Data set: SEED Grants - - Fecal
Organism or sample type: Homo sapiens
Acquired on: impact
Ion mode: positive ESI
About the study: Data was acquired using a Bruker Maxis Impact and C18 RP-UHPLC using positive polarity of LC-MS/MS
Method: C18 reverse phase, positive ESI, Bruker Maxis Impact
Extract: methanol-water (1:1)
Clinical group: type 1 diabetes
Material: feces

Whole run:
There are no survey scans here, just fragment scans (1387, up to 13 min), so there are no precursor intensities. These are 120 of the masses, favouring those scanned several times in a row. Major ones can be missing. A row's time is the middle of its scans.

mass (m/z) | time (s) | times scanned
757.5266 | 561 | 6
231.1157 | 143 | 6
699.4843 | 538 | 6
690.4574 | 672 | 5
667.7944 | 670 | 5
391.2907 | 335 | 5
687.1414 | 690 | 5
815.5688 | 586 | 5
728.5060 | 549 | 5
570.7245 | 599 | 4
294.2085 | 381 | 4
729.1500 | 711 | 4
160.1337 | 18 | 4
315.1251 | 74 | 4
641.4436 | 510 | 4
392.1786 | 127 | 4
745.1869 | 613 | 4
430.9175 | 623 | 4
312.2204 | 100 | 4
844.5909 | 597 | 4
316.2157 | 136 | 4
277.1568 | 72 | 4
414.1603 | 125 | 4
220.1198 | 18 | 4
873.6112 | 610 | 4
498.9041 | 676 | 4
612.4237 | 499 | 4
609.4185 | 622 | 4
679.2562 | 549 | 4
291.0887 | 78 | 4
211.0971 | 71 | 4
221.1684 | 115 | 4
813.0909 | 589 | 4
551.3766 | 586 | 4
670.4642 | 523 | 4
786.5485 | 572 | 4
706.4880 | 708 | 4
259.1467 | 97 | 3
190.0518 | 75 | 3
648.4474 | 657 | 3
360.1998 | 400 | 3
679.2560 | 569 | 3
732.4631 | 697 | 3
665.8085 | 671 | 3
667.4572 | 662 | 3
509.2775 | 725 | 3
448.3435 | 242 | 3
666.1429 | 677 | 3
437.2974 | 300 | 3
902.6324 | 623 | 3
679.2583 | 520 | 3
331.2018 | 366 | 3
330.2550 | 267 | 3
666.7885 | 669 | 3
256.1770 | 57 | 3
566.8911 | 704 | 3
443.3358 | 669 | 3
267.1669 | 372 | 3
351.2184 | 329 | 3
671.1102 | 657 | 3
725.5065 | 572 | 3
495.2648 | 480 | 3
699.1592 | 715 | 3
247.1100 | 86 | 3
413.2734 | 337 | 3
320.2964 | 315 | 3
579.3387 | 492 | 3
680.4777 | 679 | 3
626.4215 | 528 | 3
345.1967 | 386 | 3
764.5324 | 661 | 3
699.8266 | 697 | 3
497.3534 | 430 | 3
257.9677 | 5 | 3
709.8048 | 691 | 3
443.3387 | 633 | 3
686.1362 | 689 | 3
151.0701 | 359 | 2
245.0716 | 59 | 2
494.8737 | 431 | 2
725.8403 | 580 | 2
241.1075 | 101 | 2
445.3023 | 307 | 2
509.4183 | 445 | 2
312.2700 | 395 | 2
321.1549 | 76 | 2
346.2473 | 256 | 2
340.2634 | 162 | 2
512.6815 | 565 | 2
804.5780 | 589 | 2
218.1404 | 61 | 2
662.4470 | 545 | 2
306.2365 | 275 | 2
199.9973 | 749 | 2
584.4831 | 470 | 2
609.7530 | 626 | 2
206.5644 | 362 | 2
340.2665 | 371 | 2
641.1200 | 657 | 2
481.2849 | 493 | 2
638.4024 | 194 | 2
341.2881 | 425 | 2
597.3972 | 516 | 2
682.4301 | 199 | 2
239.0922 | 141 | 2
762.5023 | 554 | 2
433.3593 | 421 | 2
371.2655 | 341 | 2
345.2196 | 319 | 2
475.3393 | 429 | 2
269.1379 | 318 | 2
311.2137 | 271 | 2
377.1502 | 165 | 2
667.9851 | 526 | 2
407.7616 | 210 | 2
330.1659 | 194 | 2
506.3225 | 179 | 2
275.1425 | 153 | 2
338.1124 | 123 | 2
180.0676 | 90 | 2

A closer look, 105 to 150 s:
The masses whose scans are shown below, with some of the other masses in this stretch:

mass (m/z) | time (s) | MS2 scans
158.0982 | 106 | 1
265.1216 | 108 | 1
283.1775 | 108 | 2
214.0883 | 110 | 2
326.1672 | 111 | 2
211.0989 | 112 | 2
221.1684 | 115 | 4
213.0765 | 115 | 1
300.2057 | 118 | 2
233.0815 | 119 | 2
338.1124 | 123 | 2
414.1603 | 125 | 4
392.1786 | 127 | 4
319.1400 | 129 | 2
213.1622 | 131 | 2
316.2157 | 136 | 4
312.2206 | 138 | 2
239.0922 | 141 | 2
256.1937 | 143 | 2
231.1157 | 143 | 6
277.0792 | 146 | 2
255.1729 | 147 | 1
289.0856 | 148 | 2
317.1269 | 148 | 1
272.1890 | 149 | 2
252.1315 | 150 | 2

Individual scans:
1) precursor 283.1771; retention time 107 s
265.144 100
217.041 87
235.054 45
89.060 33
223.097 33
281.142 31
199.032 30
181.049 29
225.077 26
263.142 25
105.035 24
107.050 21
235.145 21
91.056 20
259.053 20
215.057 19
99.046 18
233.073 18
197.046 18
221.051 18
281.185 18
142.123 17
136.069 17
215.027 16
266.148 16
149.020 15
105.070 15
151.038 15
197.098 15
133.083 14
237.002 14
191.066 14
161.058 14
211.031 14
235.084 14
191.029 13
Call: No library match. No formula scored well. Fragments with one fitting formula: 89.060 C4H9O2+.

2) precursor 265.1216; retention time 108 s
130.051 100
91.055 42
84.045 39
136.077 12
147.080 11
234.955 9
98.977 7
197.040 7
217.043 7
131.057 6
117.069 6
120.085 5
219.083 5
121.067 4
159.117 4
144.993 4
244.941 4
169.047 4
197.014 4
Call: Assigned ions: 130.051 C5H8NO3+, 91.055 C7H7+, 84.045 C4H6NO+. [M+H]+ of C13H16N2O4; a weak lead is Phenylacetylglutamine, NC(=O)CCC(NC(=O)Cc1ccccc1)C(=O)O or something close to it. Confidence 0.69.
Candidates for C13H16N2O4 [M+H]+, with the chance of each: Phenylacetylglutamine, NC(=O)CCC(NC(=O)Cc1ccccc1)C(=O)O: 0.24 | other: 0.76

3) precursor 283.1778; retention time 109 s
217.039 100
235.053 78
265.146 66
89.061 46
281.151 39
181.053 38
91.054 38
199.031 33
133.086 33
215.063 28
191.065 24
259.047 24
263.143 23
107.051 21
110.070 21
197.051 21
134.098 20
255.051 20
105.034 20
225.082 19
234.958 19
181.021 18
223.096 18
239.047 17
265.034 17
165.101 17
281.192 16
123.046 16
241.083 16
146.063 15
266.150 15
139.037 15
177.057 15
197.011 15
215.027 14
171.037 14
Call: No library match. No formula scored well. Fragments with one fitting formula: 89.061 C4H9O2+.

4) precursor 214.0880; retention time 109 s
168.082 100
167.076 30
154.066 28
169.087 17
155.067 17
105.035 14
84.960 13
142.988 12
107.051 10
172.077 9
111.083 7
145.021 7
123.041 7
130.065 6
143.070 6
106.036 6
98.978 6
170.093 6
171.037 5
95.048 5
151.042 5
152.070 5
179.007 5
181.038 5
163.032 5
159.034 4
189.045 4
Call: Assigned ions: 168.082 C12H10N+, 154.066 C11H8N+, 107.051 C7H7O+, 105.035 C7H5O+. Ion C13H12NO2+, likely [M+H]+ of C13H11NO2; structure open. Confidence 0.89.

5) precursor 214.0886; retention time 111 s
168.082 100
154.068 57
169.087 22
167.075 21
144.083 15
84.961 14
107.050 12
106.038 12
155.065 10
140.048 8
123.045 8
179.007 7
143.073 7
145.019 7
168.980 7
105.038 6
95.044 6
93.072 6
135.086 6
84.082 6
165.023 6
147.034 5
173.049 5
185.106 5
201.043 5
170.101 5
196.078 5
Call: Ion C13H12NO2+, likely [M+H]+ of C13H11NO2; structure open. A better scan would help confirm this. Confidence 0.88.
Candidates for C13H11NO2 [M+H]+, with the chance of each: 5-(1H-indol-3-yl)penta-2,4-dienoic acid, O=C(O)C=CC=Cc1c[nH]c2ccccc12: 0.07 | 2-(3H-pyrrolo[1,2-a]indol-3-yl)acetic acid, O=C(O)CC1C=Cn2c1cc1ccccc12: 0.04 | other: 0.89

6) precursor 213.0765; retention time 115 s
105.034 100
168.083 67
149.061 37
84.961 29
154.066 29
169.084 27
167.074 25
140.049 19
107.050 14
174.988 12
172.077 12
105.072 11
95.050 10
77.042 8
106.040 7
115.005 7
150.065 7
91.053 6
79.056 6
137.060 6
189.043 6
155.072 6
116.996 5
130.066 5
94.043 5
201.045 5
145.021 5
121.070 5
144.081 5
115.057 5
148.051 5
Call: Assigned ions: 149.061 C9H9O2+, 105.034 C7H5O+. Tentative composition C10H13O5+.

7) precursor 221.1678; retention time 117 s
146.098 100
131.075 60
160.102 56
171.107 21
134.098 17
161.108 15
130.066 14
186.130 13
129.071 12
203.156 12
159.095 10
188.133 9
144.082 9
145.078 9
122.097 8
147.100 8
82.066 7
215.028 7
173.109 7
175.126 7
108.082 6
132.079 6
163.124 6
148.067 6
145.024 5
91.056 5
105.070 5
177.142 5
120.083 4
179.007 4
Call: Tentative composition C13H21N2O+. A better scan would help confirm this. Confidence 0.78.

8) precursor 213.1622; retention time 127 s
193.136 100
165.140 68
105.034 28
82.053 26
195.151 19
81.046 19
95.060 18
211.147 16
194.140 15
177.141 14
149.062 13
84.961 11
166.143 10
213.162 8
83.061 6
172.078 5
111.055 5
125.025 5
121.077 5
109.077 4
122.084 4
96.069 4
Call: Fragments: 195.151 C11H19N2O+, 165.140 C10H17N2+, 105.034 C7H5O+, 81.046 C4H5N2+. Ion C11H21N2O2+, likely [M+H]+ of C11H20N2O2; structure open. Confidence 0.97.

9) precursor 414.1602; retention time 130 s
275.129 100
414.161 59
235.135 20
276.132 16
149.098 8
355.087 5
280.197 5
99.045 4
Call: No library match. No formula scored well.

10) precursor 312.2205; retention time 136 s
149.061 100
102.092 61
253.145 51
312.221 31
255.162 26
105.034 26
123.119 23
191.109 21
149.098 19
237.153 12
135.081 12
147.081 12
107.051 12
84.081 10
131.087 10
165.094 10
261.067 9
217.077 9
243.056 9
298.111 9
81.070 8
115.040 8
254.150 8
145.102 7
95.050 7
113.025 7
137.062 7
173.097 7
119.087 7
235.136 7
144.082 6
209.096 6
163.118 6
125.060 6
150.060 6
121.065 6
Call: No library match. Tentative formulas, best first: C17H30NO4+, score 0.24. Fragments with one fitting formula: 123.119 C9H15+, 113.025 C5H5O3+, 84.081 C5H10N+.

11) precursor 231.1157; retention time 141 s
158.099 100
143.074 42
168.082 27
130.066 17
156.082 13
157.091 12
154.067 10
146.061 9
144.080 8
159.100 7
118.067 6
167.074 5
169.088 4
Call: Peaks explained: 168.082 C12H10N+, 158.099 C11H12N+. Likely Tetrahydroharman-3-carboxylic acid, CC1NC(C(=O)O)Cc2c1[nH]c1ccccc21 (C13H14N2O2, [M+H]+). Confidence 0.86.
Candidates for C13H14N2O2 [M+H]+, with the chance of each: Tetrahydroharman-3-carboxylic acid, CC1NC(C(=O)O)Cc2c1[nH]c1ccccc21: 0.86 | other: 0.14

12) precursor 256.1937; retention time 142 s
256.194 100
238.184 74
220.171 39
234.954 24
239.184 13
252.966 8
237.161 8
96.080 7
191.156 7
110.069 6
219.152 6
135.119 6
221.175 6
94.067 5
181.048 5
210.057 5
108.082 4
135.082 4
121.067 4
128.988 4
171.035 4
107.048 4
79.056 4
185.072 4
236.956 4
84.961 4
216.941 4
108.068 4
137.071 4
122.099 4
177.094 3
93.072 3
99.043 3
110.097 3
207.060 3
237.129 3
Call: Ion C14H26NO3+, likely [M+H]+ of C14H25NO3; structure open. A better scan would help confirm this. Confidence 0.87.

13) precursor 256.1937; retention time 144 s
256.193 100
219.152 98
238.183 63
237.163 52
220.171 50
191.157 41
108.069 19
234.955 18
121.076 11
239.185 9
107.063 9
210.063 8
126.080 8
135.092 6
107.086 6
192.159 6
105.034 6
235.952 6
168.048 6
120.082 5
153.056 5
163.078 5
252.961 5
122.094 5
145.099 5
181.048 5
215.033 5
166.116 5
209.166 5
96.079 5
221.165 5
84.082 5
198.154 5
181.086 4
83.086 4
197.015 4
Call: Tentative composition C14H26NO3+. A better scan would help confirm this.

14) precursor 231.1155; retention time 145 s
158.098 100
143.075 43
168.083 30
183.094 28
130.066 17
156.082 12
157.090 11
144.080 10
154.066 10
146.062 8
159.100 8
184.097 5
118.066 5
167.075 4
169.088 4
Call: Tentatively Tetrahydroharman-3-carboxylic acid, CC1NC(C(=O)O)Cc2c1[nH]c1ccccc21 (C13H14N2O2, [M+H]+). A better scan would help confirm this. Confidence 0.66.
Candidates for C13H14N2O2 [M+H]+, with the chance of each: Tetrahydroharman-3-carboxylic acid, CC1NC(C(=O)O)Cc2c1[nH]c1ccccc21: 0.66 | CC1NCC(C(=O)O)c2c1[nH]c1ccccc21: 0.06 | other: 0.28

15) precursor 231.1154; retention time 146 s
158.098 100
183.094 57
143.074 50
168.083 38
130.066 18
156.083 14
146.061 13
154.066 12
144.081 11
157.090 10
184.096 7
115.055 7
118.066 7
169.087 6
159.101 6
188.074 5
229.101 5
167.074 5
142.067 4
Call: Tentatively Tetrahydroharman-3-carboxylic acid, CC1NC(C(=O)O)Cc2c1[nH]c1ccccc21 (C13H14N2O2, [M+H]+). A better scan would help confirm this. Confidence 0.67.
Candidates for C13H14N2O2 [M+H]+, with the chance of each: Tetrahydroharman-3-carboxylic acid, CC1NC(C(=O)O)Cc2c1[nH]c1ccccc21: 0.67 | CC1NCC(C(=O)O)c2c1[nH]c1ccccc21: 0.06 | other: 0.27

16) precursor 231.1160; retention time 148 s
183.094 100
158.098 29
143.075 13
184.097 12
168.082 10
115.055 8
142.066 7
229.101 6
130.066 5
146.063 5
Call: Fragment formulas: 183.094 C12H11N2+, 168.082 C12H10N+, 158.098 C11H12N+, 142.066 C10H8N+, 130.066 C9H8N+, 115.055 C9H7+. Ion C13H15N2O2+, likely [M+H]+ of C13H14N2O2; structure open. Confidence 0.73.

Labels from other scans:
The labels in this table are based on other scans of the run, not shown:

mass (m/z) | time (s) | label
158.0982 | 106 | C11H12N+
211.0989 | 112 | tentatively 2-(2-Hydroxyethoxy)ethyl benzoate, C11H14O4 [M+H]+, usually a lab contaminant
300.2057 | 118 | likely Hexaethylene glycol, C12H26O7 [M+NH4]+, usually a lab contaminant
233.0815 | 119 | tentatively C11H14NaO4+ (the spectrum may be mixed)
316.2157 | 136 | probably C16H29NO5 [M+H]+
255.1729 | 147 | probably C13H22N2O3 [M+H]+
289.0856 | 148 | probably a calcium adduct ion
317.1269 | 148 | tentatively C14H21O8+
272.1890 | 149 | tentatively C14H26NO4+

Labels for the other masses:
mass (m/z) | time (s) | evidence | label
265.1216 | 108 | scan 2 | tentatively Phenylacetylglutamine or an isomer, C13H16N2O4 [M+H]+
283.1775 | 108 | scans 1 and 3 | unknown
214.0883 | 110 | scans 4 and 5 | probably C13H11NO2 [M+H]+
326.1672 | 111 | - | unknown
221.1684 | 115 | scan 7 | tentatively C13H21N2O+
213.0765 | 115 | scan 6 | tentatively C10H13O5+
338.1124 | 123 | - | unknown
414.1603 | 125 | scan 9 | unknown
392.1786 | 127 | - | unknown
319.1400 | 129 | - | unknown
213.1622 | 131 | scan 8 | probably C11H20N2O2 [M+H]+
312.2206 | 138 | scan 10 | unknown
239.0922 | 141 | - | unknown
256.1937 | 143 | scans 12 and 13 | probably C14H25NO3 [M+H]+
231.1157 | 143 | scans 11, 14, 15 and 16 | likely Tetrahydroharman-3-carboxylic acid, C13H14N2O2 [M+H]+
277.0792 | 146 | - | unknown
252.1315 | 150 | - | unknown